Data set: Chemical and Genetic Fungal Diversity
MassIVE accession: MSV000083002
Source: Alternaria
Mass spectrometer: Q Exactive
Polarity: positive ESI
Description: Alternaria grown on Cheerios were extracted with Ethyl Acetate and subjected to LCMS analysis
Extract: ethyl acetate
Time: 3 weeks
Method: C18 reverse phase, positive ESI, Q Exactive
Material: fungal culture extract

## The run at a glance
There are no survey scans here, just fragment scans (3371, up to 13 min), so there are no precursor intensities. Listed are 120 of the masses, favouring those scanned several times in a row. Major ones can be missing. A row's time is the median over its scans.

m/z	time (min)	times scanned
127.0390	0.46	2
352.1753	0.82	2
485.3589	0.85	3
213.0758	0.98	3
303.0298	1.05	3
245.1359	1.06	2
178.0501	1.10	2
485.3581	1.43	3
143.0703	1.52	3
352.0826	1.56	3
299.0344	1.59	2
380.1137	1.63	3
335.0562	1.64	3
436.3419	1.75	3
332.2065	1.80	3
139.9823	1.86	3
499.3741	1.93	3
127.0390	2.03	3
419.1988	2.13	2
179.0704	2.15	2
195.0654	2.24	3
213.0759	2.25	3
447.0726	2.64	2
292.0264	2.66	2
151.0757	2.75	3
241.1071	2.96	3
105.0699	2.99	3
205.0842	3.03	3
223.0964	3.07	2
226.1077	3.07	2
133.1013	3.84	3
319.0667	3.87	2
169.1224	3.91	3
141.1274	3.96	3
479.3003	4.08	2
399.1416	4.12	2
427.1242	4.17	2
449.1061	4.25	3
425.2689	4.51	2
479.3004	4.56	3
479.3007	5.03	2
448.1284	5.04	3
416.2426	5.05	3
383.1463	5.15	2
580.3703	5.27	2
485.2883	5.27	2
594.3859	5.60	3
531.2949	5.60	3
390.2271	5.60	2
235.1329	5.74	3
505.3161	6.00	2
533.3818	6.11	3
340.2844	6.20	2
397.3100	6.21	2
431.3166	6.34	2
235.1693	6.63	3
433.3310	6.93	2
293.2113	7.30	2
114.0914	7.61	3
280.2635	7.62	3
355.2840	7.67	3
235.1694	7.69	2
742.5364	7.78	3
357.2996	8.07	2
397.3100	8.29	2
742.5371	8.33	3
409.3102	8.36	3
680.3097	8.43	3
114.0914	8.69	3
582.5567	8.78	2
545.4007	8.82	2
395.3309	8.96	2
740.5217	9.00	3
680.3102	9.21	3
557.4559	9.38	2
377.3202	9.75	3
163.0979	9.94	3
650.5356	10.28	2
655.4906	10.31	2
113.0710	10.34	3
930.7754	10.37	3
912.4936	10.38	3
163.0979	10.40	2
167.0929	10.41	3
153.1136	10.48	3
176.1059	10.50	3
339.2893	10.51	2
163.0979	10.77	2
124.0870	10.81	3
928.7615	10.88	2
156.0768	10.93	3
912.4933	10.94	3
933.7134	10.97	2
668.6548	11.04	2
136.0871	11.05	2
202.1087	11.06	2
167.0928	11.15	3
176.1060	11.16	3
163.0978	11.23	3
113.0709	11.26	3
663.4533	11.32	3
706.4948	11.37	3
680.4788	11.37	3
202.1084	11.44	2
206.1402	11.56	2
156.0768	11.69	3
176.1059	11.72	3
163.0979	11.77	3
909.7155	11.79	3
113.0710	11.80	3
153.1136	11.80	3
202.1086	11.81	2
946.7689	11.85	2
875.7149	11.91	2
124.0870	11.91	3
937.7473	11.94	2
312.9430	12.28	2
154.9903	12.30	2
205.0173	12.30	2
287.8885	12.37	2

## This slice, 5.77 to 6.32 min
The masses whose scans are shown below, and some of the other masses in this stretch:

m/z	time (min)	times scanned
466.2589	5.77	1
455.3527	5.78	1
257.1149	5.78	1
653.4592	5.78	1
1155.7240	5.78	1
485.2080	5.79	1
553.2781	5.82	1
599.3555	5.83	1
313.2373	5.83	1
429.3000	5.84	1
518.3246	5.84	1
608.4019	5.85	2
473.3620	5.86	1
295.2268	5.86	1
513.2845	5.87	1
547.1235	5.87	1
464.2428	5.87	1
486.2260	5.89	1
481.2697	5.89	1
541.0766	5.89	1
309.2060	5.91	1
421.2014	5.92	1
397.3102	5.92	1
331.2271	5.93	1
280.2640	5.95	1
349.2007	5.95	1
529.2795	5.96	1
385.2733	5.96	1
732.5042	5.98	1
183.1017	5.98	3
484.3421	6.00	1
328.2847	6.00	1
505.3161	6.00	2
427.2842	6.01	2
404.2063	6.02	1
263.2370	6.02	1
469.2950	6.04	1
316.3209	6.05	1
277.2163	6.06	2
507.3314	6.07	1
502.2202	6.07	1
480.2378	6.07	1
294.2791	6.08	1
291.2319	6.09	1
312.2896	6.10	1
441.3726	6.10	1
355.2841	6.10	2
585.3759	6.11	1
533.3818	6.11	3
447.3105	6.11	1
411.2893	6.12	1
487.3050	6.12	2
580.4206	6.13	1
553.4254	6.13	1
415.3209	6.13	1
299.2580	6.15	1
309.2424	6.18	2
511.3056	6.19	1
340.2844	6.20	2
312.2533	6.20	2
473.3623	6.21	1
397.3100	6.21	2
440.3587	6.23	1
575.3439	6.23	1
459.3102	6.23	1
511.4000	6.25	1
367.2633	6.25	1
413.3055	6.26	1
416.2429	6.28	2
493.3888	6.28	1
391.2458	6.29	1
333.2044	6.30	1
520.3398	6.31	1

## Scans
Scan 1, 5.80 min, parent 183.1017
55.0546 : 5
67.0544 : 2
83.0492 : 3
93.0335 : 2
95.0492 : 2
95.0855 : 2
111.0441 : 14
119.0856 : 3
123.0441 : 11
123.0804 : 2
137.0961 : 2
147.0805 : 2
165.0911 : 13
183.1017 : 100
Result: Ion formula C10H15O3+; adduct and structure open.
Fragment ions: 55.0546 C4H7+ (loss of C6H8O3) | 67.0544 C5H7+ (loss of C5H8O3) | 83.0492 C5H7O+ (loss of C5H8O2) | 93.0335 C6H5O+ (loss of C4H10O2) | 95.0492 C6H7O+ (loss of C4H8O2) | 95.0855 C7H11+ (loss of C3H4O3) | 111.0441 C6H7O2+ (loss of C4H8O) | 119.0856 C9H11+ (loss of CH2O2 + H2O) | 123.0441 C7H7O2+ (loss of C3H8O) | 123.0804 C8H11O+ (loss of C2H4O2) | 137.0961 C9H13O+ (loss of CH2O2) | 147.0805 C10H11O+ (loss of 2 H2O) | 165.0911 C10H13O2+ (loss of H2O) | 183.1017 precursor

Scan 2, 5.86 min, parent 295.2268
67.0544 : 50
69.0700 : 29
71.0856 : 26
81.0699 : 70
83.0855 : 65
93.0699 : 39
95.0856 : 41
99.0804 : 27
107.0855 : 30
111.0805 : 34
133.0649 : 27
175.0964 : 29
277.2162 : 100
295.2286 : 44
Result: Ion formula C18H31O3+; adduct and structure open. Class: Fatty Acyls.
Fragment ions: 67.0544 C5H7+ | 69.0700 C5H9+ | 71.0856 C5H11+ | 81.0699 C6H9+ | 83.0855 C6H11+ | 93.0699 C7H9+ | 95.0856 C7H11+ | 99.0804 C6H11O+ (loss of C12H20O2) | 107.0855 C8H11+ (loss of C10H20O3) | 111.0805 C7H11O+ (loss of C11H20O2) | 133.0649 C9H9O+ | 277.2162 C18H29O2+ (loss of H2O) | 295.2286 precursor

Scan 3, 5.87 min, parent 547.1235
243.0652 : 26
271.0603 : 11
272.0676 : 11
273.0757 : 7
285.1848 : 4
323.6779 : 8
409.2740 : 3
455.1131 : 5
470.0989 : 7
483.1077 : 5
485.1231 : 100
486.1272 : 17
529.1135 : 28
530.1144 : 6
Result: Likely formula C29H22O11 ([M+H]+, ion C29H23O11+).
Fragment ions: 243.0652 C14H11O4+ | 271.0603 C15H11O5+ | 272.0676 C15H12O5+• | 273.0757 C15H13O5+ | 455.1131 C27H19O7+ (loss of C2H4O4) | 483.1077 C28H19O8+ (loss of CH2O2 + H2O) | 485.1231 C28H21O8+ (loss of CH2O3) | 529.1135 C29H21O10+ (loss of H2O)

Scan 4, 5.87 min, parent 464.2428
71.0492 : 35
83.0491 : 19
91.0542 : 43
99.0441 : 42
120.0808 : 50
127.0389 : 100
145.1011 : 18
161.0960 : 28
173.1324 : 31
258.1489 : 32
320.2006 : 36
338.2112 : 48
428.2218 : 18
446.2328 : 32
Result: Ion formula C28H34NO5+; adduct and structure open.
Fragment ions: 71.0492 C4H7O+ | 83.0491 C5H7O+ | 91.0542 C7H7+ | 99.0441 C5H7O2+ | 120.0808 C8H10N+ | 127.0389 C6H7O3+ | 145.1011 C11H13+ | 161.0960 C11H13O+ | 173.1324 C13H17+ | 258.1489 C16H20NO2+ | 320.2006 C22H26NO+ (loss of C6H8O4) | 338.2112 C22H28NO2+ (loss of C6H6O3) | 428.2218 C28H30NO3+ (loss of 2 H2O) | 446.2328 C28H32NO4+ (loss of H2O)

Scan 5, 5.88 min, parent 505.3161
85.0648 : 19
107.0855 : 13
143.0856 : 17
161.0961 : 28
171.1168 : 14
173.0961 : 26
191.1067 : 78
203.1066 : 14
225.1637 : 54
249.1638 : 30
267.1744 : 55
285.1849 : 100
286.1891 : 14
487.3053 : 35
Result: Likely formula C29H44O7 ([M+H]+, ion C29H45O7+).
Fragment ions: 85.0648 C5H9O+ | 107.0855 C8H11+ | 143.0856 C11H11+ | 161.0961 C11H13O+ | 171.1168 C13H15+ | 173.0961 C12H13O+ | 191.1067 C12H15O2+ | 203.1066 C13H15O2+ | 225.1637 C17H21+ | 249.1638 C19H21+ | 267.1744 C19H23O+ | 285.1849 C19H25O2+ | 487.3053 C29H43O6+ (loss of H2O)

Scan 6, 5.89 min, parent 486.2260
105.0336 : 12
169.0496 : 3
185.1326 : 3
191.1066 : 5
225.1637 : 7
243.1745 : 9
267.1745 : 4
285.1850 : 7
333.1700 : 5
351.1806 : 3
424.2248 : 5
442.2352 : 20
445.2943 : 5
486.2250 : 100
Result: Likely formula C28H33NO5 ([M+Na]+, ion C28H33NNaO5+).
Fragment ions: 105.0336 C7H5O+ | 169.0496 C8H9O4+ | 185.1326 C14H17+ | 191.1066 C12H15O2+ | 225.1637 C17H21+ | 243.1745 C17H23O+ | 267.1745 C19H23O+ | 285.1850 C19H25O2+ | 333.1700 C19H25O5+ (loss of C9H8NNa) | 351.1806 C20H26NNaO3+• | 424.2248 C27H31NNaO2+ (loss of CH2O3) | 442.2352 C27H33NNaO3+ (loss of CO2) | 486.2250 precursor

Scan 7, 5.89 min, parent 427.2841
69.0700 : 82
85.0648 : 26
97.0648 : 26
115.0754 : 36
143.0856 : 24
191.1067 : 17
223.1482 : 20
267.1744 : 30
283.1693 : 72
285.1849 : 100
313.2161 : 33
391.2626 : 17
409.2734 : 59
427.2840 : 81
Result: Ion formula C27H39O4+; adduct and structure open.
Fragment ions: 69.0700 C5H9+ | 85.0648 C5H9O+ | 97.0648 C6H9O+ | 115.0754 C6H11O2+ | 143.0856 C11H11+ | 191.1067 C12H15O2+ | 223.1482 C17H19+ | 267.1744 C19H23O+ (loss of C8H16O3) | 283.1693 C19H23O2+ (loss of C8H16O2) | 285.1849 C19H25O2+ (loss of C8H14O2) | 313.2161 C21H29O2+ (loss of C6H10O2) | 391.2626 C27H35O2+ (loss of 2 H2O) | 409.2734 C27H37O3+ (loss of H2O) | 427.2840 precursor

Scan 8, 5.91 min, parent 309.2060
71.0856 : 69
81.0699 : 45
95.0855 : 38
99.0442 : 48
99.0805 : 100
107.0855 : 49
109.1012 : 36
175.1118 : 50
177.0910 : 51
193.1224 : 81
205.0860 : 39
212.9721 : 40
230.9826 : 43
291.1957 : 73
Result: Ion formula C18H29O4+; adduct and structure open.
Fragment ions: 71.0856 C5H11+ | 81.0699 C6H9+ | 95.0855 C7H11+ | 99.0442 C5H7O2+ | 99.0805 C6H11O+ | 107.0855 C8H11+ | 109.1012 C8H13+ | 175.1118 C12H15O+ (loss of C6H14O3) | 177.0910 C11H13O2+ (loss of C7H16O2) | 193.1224 C12H17O2+ (loss of C6H12O2) | 291.1957 C18H27O3+ (loss of H2O)

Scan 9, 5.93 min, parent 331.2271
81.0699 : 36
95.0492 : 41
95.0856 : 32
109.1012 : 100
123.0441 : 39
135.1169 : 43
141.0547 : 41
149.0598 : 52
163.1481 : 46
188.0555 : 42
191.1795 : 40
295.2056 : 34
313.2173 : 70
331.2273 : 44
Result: Ion formula C21H31O3+; adduct and structure open. Class: Prenol lipids.
Fragment ions: 81.0699 C6H9+ | 95.0492 C6H7O+ | 95.0856 C7H11+ | 109.1012 C8H13+ | 123.0441 C7H7O2+ | 135.1169 C10H15+ (loss of C11H16O3) | 141.0547 C7H9O3+ (loss of C14H22) | 149.0598 C9H9O2+ (loss of C12H22O) | 163.1481 C12H19+ (loss of C9H12O3) | 191.1795 C14H23+ (loss of C7H8O3) | 295.2056 C21H27O+ (loss of 2 H2O) | 313.2173 C21H29O2+ (loss of H2O) | 331.2273 precursor

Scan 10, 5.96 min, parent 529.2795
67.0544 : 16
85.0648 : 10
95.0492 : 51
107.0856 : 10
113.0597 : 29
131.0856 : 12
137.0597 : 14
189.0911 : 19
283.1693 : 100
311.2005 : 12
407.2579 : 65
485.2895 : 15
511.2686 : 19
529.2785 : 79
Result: Ion formula C30H41O8+; adduct and structure open. Class: Steroids and steroid derivatives.
Fragment ions: 67.0544 C5H7+ | 85.0648 C5H9O+ | 95.0492 C6H7O+ | 107.0856 C8H11+ | 113.0597 C6H9O2+ | 131.0856 C10H11+ | 137.0597 C8H9O2+ | 189.0911 C12H13O2+ | 283.1693 C19H23O2+ | 311.2005 C21H27O2+ | 407.2579 C27H35O3+ (loss of C3H6O5) | 485.2895 C29H41O6+ (loss of CO2) | 511.2686 C30H39O7+ (loss of H2O) | 529.2785 precursor

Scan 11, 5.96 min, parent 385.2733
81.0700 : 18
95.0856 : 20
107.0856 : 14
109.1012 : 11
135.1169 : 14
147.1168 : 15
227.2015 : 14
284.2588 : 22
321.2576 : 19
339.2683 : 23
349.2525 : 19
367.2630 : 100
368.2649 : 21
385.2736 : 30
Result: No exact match. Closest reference: Methyl Deoxycholate, COC(=O)CCC(C)C1CCC2C3CCC4CC(O)CCC4(C)C3CC(O)C12C ([M+H-H2O]+ 389.3050), shifted by -4.0313 (-H4). That gives C25H37O3+. The link is tentative.
Fragment ions: 81.0700 C6H9+ | 95.0856 C7H11+ | 107.0856 C8H11+ | 109.1012 C8H13+ | 135.1169 C10H15+ | 147.1168 C11H15+ | 321.2576 C24H33+ (loss of CH2O2 + H2O) | 339.2683 C24H35O+ (loss of CH2O2) | 367.2630 C25H35O2+ (loss of H2O) | 385.2736 precursor

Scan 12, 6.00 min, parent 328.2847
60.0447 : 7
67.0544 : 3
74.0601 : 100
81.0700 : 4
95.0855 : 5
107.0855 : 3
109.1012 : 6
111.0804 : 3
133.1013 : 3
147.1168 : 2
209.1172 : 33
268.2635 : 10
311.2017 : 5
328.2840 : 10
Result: Ion formula C19H38NO3+; adduct and structure open.
Fragment ions: 60.0447 C2H6NO+ | 74.0601 C3H8NO+ | 95.0855 C7H11+ | 109.1012 C8H13+ | 268.2635 C17H34NO+ (loss of C2H4O2) | 328.2840 precursor

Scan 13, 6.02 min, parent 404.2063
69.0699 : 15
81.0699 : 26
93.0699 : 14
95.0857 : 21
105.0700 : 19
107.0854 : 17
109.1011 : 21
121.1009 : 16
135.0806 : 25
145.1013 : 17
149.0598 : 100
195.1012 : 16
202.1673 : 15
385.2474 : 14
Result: Likely formula C22H26O6 ([M+NH4]+, ion C22H30NO6+).
Fragment ions: 69.0699 C5H9+ | 81.0699 C6H9+ | 93.0699 C7H9+ | 95.0857 C7H11+ | 105.0700 C8H9+ | 107.0854 C8H11+ | 109.1011 C8H13+ | 121.1009 C9H13+ | 135.0806 C9H11O+ | 145.1013 C11H13+ | 149.0598 C9H9O2+ | 195.1012 C11H15O3+

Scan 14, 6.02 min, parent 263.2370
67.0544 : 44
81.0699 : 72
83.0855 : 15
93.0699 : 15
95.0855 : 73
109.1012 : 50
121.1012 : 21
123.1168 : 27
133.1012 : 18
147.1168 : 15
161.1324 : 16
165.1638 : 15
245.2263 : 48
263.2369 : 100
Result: Ion formula C18H31O+; adduct and structure open. Class: Fatty Acyls.
Fragment ions: 67.0544 C5H7+ (loss of C13H24O) | 81.0699 C6H9+ (loss of C12H22O) | 83.0855 C6H11+ (loss of C12H20O) | 93.0699 C7H9+ (loss of C11H22O) | 95.0855 C7H11+ (loss of C11H20O) | 109.1012 C8H13+ (loss of C10H18O) | 121.1012 C9H13+ (loss of C9H18O) | 123.1168 C9H15+ (loss of C9H16O) | 133.1012 C10H13+ (loss of C8H18O) | 147.1168 C11H15+ (loss of C7H16O) | 161.1324 C12H17+ (loss of C6H14O) | 165.1638 C12H21+ (loss of C6H10O) | 245.2263 C18H29+ (loss of H2O) | 263.2369 precursor

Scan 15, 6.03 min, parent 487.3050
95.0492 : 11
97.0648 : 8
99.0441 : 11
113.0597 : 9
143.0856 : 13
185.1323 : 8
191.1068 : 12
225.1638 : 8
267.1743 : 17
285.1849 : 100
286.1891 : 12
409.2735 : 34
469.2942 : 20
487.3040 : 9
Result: Ion formula C29H43O6+; adduct and structure open.
Fragment ions: 95.0492 C6H7O+ | 97.0648 C6H9O+ | 99.0441 C5H7O2+ | 113.0597 C6H9O2+ | 143.0856 C11H11+ | 185.1323 C14H17+ | 191.1068 C12H15O2+ | 225.1638 C17H21+ | 267.1743 C19H23O+ | 285.1849 C19H25O2+ | 409.2735 C27H37O3+ (loss of C2H6O3) | 469.2942 C29H41O5+ (loss of H2O) | 487.3040 precursor

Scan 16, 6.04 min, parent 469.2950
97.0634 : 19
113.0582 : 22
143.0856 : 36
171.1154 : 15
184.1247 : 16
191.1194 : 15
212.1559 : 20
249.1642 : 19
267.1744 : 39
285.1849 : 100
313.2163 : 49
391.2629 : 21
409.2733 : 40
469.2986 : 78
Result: Mass differences fit C2H4O2 to 409.2733. By mass alone: 143.0856 C11H11+.

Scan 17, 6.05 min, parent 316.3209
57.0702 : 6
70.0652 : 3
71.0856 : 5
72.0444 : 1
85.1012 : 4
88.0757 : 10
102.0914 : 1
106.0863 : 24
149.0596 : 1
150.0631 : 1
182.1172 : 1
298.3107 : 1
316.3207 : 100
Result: Ion formula C19H42NO2+; adduct and structure open.
Fragment ions: 57.0702 C4H9+ | 71.0856 C5H11+ | 85.1012 C6H13+ | 316.3207 precursor

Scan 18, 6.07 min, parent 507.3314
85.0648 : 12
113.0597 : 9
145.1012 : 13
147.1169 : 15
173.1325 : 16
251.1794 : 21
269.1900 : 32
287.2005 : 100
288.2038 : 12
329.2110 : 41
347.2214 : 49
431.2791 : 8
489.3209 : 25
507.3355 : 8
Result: Ion formula C29H47O7+; adduct and structure open.
Fragment ions: 85.0648 C5H9O+ | 113.0597 C6H9O2+ | 145.1012 C11H13+ | 147.1169 C11H15+ | 173.1325 C13H17+ | 251.1794 C19H23+ | 269.1900 C19H25O+ | 287.2005 C19H27O2+ | 329.2110 C21H29O3+ (loss of C8H18O4) | 347.2214 C21H31O4+ (loss of C8H16O3) | 431.2791 C26H39O5+ (loss of C3H8O2) | 489.3209 C29H45O6+ (loss of H2O) | 507.3355 precursor

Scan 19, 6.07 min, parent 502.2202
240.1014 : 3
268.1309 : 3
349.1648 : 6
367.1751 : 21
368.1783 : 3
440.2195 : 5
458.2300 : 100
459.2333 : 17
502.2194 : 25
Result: Likely formula C28H33NO6 ([M+Na]+, ion C28H33NNaO6+).
Fragment ions: 349.1648 C19H25O6+ (loss of C9H8NNa) | 367.1751 C20H26NNaO4+• | 440.2195 C27H31NNaO3+ (loss of CH2O3) | 458.2300 C27H33NNaO4+ (loss of CO2) | 502.2194 precursor
Chance of each structure for C28H33NO6 [M+Na]+: CC1C=COC(=O)OC23C(O)=NC(Cc4ccccc4)C2C(C)C2(C)OC2C3C=CCC(C)C1=O 9% | CC1=C(C)C2C(Cc3ccccc3)NC(=O)C23OC(=O)OC=CC(C)C(=O)C(C)CC=CC3C1O (in silico) 3% | other 88%

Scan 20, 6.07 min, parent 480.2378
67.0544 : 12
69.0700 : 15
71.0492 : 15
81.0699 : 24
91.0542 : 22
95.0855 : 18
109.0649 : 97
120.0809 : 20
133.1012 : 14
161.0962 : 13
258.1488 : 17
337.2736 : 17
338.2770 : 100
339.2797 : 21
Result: Comes out with scan 19, and the two masses fit one molecule, C28H33NO6, as [M+Na]+ there and [M+H]+ here. The ion is then C28H34NO6+.
Fragment ions: 67.0544 C5H7+ | 69.0700 C5H9+ | 71.0492 C4H7O+ | 81.0699 C6H9+ | 91.0542 C7H7+ | 95.0855 C7H11+ | 109.0649 C7H9O+ | 120.0809 C8H10N+ | 133.1012 C10H13+ | 161.0962 C11H13O+ | 258.1488 C16H20NO2+

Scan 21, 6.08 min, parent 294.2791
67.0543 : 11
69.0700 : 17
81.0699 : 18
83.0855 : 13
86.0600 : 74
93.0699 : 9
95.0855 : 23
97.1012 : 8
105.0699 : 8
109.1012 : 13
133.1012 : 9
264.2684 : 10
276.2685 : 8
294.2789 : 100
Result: Ion formula C19H36NO+; adduct and structure open.
Fragment ions: 67.0543 C5H7+ | 69.0700 C5H9+ | 81.0699 C6H9+ | 83.0855 C6H11+ | 86.0600 C4H8NO+ | 93.0699 C7H9+ | 95.0855 C7H11+ (loss of C12H25NO) | 97.1012 C7H13+ (loss of C12H23NO) | 105.0699 C8H9+ | 109.1012 C8H13+ (loss of C11H23NO) | 133.1012 C10H13+ | 264.2684 C18H34N+ (loss of CH2O) | 276.2685 C19H34N+ (loss of H2O) | 294.2789 precursor

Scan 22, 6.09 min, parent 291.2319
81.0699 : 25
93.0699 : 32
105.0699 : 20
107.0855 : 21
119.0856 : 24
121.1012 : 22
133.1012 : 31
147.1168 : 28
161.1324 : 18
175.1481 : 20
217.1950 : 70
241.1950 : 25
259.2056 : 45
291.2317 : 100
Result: Ion formula C19H31O2+; adduct and structure open.
Fragment ions: 81.0699 C6H9+ | 93.0699 C7H9+ (loss of C12H22O2) | 105.0699 C8H9+ (loss of C11H22O2) | 107.0855 C8H11+ (loss of C11H20O2) | 119.0856 C9H11+ (loss of C10H20O2) | 121.1012 C9H13+ (loss of C10H18O2) | 133.1012 C10H13+ (loss of C9H18O2) | 147.1168 C11H15+ (loss of C8H16O2) | 161.1324 C12H17+ (loss of C7H14O2) | 175.1481 C13H19+ (loss of C6H12O2) | 217.1950 C16H25+ (loss of C3H6O2) | 241.1950 C18H25+ | 259.2056 C18H27O+ (loss of CH4O) | 291.2317 precursor

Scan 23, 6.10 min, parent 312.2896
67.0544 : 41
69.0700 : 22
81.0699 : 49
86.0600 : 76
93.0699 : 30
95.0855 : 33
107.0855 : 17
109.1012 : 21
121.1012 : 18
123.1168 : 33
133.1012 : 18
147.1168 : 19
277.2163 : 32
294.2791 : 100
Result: Tentatively the lipid SPB 19:2;O2 (C19H37NO2, [M+H]+).
Fragment ions: 67.0544 C5H7+ | 69.0700 C5H9+ | 81.0699 C6H9+ | 86.0600 C4H8NO+ | 93.0699 C7H9+ | 95.0855 C7H11+ | 107.0855 C8H11+ | 109.1012 C8H13+ | 121.1012 C9H13+ | 123.1168 C9H15+ (loss of C10H23NO2) | 133.1012 C10H13+ | 147.1168 C11H15+ | 294.2791 C19H36NO+ (loss of H2O)

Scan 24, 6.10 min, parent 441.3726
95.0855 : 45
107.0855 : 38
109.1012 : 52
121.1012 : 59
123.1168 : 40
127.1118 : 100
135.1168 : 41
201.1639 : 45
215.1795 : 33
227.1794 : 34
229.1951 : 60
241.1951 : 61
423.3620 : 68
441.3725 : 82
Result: Ion formula C30H49O2+; adduct and structure open.
Fragment ions: 95.0855 C7H11+ | 107.0855 C8H11+ | 109.1012 C8H13+ | 121.1012 C9H13+ | 123.1168 C9H15+ | 127.1118 C8H15O+ | 135.1168 C10H15+ | 201.1639 C15H21+ | 215.1795 C16H23+ | 227.1794 C17H23+ | 229.1951 C17H25+ | 241.1951 C18H25+ | 423.3620 C30H47O+ (loss of H2O) | 441.3725 precursor

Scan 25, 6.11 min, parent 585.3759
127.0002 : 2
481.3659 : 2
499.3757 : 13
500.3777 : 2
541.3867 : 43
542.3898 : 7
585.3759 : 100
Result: Likely formula C33H54O7 ([M+Na]+, ion C33H54NaO7+).
Fragment ions: 127.0002 C3H4NaO4+ | 481.3659 C30H50NaO3+ (loss of C3H4O4) | 499.3757 C30H52NaO4+ (loss of C3H2O3) | 541.3867 C32H54NaO5+ (loss of CO2) | 585.3759 precursor

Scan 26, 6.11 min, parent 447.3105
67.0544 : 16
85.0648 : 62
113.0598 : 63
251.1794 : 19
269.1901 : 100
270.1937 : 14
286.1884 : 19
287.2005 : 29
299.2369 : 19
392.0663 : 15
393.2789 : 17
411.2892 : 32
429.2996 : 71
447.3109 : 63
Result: Ion formula C27H43O5+; adduct and structure open. Class: Steroids and steroid derivatives.
Fragment ions: 67.0544 C5H7+ | 85.0648 C5H9O+ | 113.0598 C6H9O2+ | 269.1901 C19H25O+ (loss of C8H18O4) | 287.2005 C19H27O2+ (loss of C8H16O3) | 299.2369 C21H31O+ (loss of C6H12O4) | 393.2789 C27H37O2+ (loss of 3 H2O) | 411.2892 C27H39O3+ (loss of 2 H2O) | 429.2996 C27H41O4+ (loss of H2O) | 447.3109 precursor

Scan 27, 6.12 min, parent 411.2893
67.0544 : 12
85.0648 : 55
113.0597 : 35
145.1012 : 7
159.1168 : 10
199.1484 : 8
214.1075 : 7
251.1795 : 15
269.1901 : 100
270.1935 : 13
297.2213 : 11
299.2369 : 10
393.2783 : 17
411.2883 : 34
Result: Ion formula C27H39O3+; adduct and structure open. Class: Steroids and steroid derivatives.
Fragment ions: 67.0544 C5H7+ | 85.0648 C5H9O+ | 113.0597 C6H9O2+ | 145.1012 C11H13+ | 159.1168 C12H15+ | 199.1484 C15H19+ | 251.1795 C19H23+ (loss of C8H16O3) | 269.1901 C19H25O+ (loss of C8H14O2) | 297.2213 C21H29O+ (loss of C6H10O2) | 299.2369 C21H31O+ (loss of C6H8O2) | 393.2783 C27H37O2+ (loss of H2O) | 411.2883 precursor

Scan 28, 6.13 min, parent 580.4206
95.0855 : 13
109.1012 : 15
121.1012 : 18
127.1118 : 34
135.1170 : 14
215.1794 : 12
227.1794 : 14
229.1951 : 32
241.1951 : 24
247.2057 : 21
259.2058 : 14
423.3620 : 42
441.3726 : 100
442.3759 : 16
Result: Appears at about the same time as scan 25, and together they fit one molecule, C33H54O7, as [M+Na]+ there and [M+NH4]+ here. That would make the ion C33H58NO7+.
Fragment ions: 95.0855 C7H11+ | 109.1012 C8H13+ | 121.1012 C9H13+ | 127.1118 C8H15O+ | 135.1170 C10H15+ | 215.1794 C16H23+ | 227.1794 C17H23+ | 229.1951 C17H25+ | 241.1951 C18H25+ | 247.2057 C17H27O+ | 259.2058 C18H27O+ | 423.3620 C30H47O+ | 441.3726 C30H49O2+ (loss of C3H9NO5)

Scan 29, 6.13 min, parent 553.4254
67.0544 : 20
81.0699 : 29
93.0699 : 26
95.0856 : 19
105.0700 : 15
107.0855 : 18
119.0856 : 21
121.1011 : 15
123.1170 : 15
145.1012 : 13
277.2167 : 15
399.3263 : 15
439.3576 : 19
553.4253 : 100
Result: Ion formula C36H57O4+; adduct and structure open.
Fragment ions: 67.0544 C5H7+ | 81.0699 C6H9+ | 93.0699 C7H9+ | 95.0856 C7H11+ | 105.0700 C8H9+ | 107.0855 C8H11+ | 119.0856 C9H11+ | 121.1011 C9H13+ | 123.1170 C9H15+ | 145.1012 C11H13+ | 277.2167 C18H29O2+ | 399.3263 C27H43O2+ (loss of C9H14O2) | 439.3576 C30H47O2+ (loss of C6H10O2) | 553.4253 precursor

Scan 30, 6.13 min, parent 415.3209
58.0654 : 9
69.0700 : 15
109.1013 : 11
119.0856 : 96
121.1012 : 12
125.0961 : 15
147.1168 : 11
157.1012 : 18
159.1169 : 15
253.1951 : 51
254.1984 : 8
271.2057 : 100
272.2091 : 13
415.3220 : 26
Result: [M+H]+ of C27H42O3. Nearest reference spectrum diosgenin, CC1CCC2(OC1)OC1CC3C4CC=C5CC(O)CCC5(C)C4CCC3(C)C1C2C; the fit is partial, so an isomer is as likely. Compound class: Lipids and lipid-like molecules / Prenol lipids.
Fragment ions: 109.1013 C8H13+ | 119.0856 C9H11+ | 121.1012 C9H13+ | 147.1168 C11H15+ | 157.1012 C12H13+ | 159.1169 C12H15+ | 253.1951 C19H25+ (loss of C8H18O3) | 271.2057 C19H27O+ (loss of C8H16O2) | 415.3220 precursor

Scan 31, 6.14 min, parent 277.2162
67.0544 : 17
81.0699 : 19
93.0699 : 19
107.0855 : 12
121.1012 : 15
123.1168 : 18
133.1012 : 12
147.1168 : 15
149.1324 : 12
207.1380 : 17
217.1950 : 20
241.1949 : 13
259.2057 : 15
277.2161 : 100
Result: Ion formula C18H29O2+; adduct and structure open. Class: Fatty Acyls. May be an in-source fragment.
Fragment ions: 67.0544 C5H7+ | 81.0699 C6H9+ (loss of C12H20O2) | 93.0699 C7H9+ (loss of C11H20O2) | 107.0855 C8H11+ (loss of C10H18O2) | 121.1012 C9H13+ (loss of C9H16O2) | 123.1168 C9H15+ (loss of C9H14O2) | 133.1012 C10H13+ (loss of C8H16O2) | 147.1168 C11H15+ (loss of C7H14O2) | 149.1324 C11H17+ (loss of C7H12O2) | 207.1380 C13H19O2+ (loss of C5H10) | 217.1950 C16H25+ (loss of C2H4O2) | 241.1949 C18H25+ (loss of 2 H2O) | 259.2057 C18H27O+ (loss of H2O) | 277.2161 precursor

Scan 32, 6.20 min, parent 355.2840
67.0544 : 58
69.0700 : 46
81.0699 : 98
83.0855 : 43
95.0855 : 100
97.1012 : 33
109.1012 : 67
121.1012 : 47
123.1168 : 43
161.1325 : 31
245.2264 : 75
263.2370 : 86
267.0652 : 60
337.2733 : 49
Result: Likely formula C21H38O4 ([M+H]+, ion C21H39O4+).
Fragment ions: 67.0544 C5H7+ | 69.0700 C5H9+ | 81.0699 C6H9+ | 83.0855 C6H11+ | 95.0855 C7H11+ | 97.1012 C7H13+ | 109.1012 C8H13+ | 121.1012 C9H13+ | 123.1168 C9H15+ | 161.1325 C12H17+ | 245.2264 C18H29+ | 263.2370 C18H31O+ (loss of C3H8O3) | 337.2733 C21H37O3+ (loss of H2O)

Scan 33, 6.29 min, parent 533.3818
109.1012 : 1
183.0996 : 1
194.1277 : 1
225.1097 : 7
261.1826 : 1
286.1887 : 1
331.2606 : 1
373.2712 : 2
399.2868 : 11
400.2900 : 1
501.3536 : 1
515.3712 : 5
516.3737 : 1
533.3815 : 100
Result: Best ion formula, uncertain: C30H54NaO6+. This scan alone may not settle the call.
Fragment ions: 109.1012 C8H13+ | 183.0996 C8H16NaO3+ | 225.1097 C10H18NaO4+ | 261.1826 C15H26NaO2+ | 331.2606 C20H36NaO2+ | 373.2712 C22H38NaO3+ (loss of C8H16O3) | 399.2868 C24H40NaO3+ (loss of C6H14O3) | 501.3536 C29H50NaO5+ (loss of CH4O) | 515.3712 C30H52NaO5+ (loss of H2O) | 533.3815 precursor
Chance of each structure for C30H54O6 [M+Na]+: CC(C)CCCC(C)(O)C1CCC(C)(C2CCC(C3(C)CCC(C4(C)CCC(C(C)(C)O)O4)O3)O2)O1 (in silico) 8% | ekeberin D4, CC(=CCCC=C(C)CCC(O)C1(C)CCC(C(C)(C)O)O1)CCC(O)C1(C)CCC(C(C)(C)O)O1 4% | CC(CCCC(C)(O)C1CCC(C2(C)CCC(C3(C)CCC(C(C)(C)O)O3)O2)O1)CCC1OC1(C)C (in silico) 3% | other 85%

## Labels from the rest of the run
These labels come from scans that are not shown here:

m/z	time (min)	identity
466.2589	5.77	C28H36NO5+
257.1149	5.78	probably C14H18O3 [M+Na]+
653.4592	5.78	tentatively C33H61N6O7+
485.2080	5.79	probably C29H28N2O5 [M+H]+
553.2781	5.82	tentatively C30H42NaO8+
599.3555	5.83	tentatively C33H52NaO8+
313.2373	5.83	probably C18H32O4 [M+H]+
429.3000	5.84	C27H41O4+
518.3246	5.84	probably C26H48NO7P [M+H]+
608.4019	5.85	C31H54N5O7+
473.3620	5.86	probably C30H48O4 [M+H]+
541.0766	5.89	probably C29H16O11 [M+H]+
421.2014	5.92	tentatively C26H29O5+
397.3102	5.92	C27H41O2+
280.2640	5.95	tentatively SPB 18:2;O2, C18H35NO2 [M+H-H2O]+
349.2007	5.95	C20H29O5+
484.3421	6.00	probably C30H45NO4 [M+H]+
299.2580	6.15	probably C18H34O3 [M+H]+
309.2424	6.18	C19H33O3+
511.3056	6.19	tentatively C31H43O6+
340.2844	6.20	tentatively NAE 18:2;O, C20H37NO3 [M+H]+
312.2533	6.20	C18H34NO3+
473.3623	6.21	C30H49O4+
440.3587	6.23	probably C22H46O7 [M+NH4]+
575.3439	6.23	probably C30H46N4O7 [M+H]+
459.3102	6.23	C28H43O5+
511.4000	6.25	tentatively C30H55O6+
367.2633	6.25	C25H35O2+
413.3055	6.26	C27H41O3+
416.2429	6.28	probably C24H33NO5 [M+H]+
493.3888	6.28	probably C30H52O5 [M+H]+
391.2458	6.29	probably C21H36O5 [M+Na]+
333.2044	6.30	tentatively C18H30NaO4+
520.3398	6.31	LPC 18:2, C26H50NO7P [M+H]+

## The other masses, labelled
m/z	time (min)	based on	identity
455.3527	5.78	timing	probably [M+H-H2O]+ of the molecule that gives 473.3620 (C30H48O4)
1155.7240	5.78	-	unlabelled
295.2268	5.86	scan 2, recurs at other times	C18H31O3+ (perhaps background, or a peak's tail)
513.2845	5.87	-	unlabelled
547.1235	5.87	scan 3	probably C29H22O11 [M+H]+
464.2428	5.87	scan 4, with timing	probably [M+H]+ of the molecule that gives 486.2260 (C28H33NO5)
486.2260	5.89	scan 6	probably C28H33NO5 [M+Na]+
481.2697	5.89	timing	probably [M+NH4]+ of the molecule that gives 486.2260 (C28H33NO5)
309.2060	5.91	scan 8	C18H29O4+
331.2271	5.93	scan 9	C21H31O3+
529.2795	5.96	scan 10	C30H41O8+
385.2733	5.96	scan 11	C25H37O3+
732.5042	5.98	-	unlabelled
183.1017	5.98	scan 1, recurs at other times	C10H15O3+ (perhaps background, or a peak's tail)
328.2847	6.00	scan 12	C19H38NO3+
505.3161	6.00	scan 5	probably C29H44O7 [M+H]+
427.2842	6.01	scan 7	C27H39O4+
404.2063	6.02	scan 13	probably C22H26O6 [M+NH4]+
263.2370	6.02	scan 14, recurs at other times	C18H31O+ (perhaps background, or a peak's tail)
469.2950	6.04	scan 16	unlabelled
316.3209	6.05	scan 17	C19H42NO2+
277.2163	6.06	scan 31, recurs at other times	C18H29O2+ (perhaps background, or a peak's tail)
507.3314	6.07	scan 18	C29H47O7+
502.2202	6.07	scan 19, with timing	probably [M+Na]+ of the molecule that gives 480.2378 (C28H33NO6)
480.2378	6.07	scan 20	probably C28H33NO6 [M+H]+
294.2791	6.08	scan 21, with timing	probably [M+H-H2O]+ of the molecule that gives 312.2896 (tentatively SPB 19:2;O2)
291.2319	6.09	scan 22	C19H31O2+
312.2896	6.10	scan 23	tentatively SPB 19:2;O2, C19H37NO2 [M+H]+
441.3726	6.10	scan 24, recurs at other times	C30H49O2+ (perhaps background, or a peak's tail)
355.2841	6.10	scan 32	probably C21H38O4 [M+H]+
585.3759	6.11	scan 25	probably C33H54O7 [M+Na]+
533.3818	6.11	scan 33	tentatively C30H54NaO6+
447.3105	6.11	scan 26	C27H43O5+
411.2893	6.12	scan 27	C27H39O3+
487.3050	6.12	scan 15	C29H43O6+
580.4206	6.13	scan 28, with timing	probably [M+NH4]+ of the molecule that gives 585.3759 (C33H54O7)
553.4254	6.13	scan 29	C36H57O4+
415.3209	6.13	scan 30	tentatively diosgenin or an isomer, C27H42O3 [M+H]+
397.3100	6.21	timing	probably [M+H-H2O]+ of the molecule that gives 415.3209 (tentatively diosgenin or an isomer)

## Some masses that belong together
- At 5.86 min, 2 masses probably come from one molecule, C30H48O4: 473.3620 [M+H]+ and 455.3527 [M+H-H2O]+.
- At 5.89 min, 3 masses probably come from one molecule, C28H33NO5: 486.2260 [M+Na]+, 464.2428 [M+H]+ and 481.2697 [M+NH4]+.
- At 6.07 min, 2 masses probably come from one molecule, C28H33NO6: 480.2378 [M+H]+ and 502.2202 [M+Na]+.
- At 6.10 min, 2 masses probably come from one molecule, tentatively SPB 19:2;O2 (C19H37NO2): 312.2896 [M+H]+ and 294.2791 [M+H-H2O]+.
- At 6.11 min, 2 masses probably come from one molecule, C33H54O7: 585.3759 [M+Na]+ and 580.4206 [M+NH4]+.
- At 6.13 min, 2 masses probably come from one molecule, tentatively diosgenin or an isomer (C27H42O3): 415.3209 [M+H]+ and 397.3100 [M+H-H2O]+.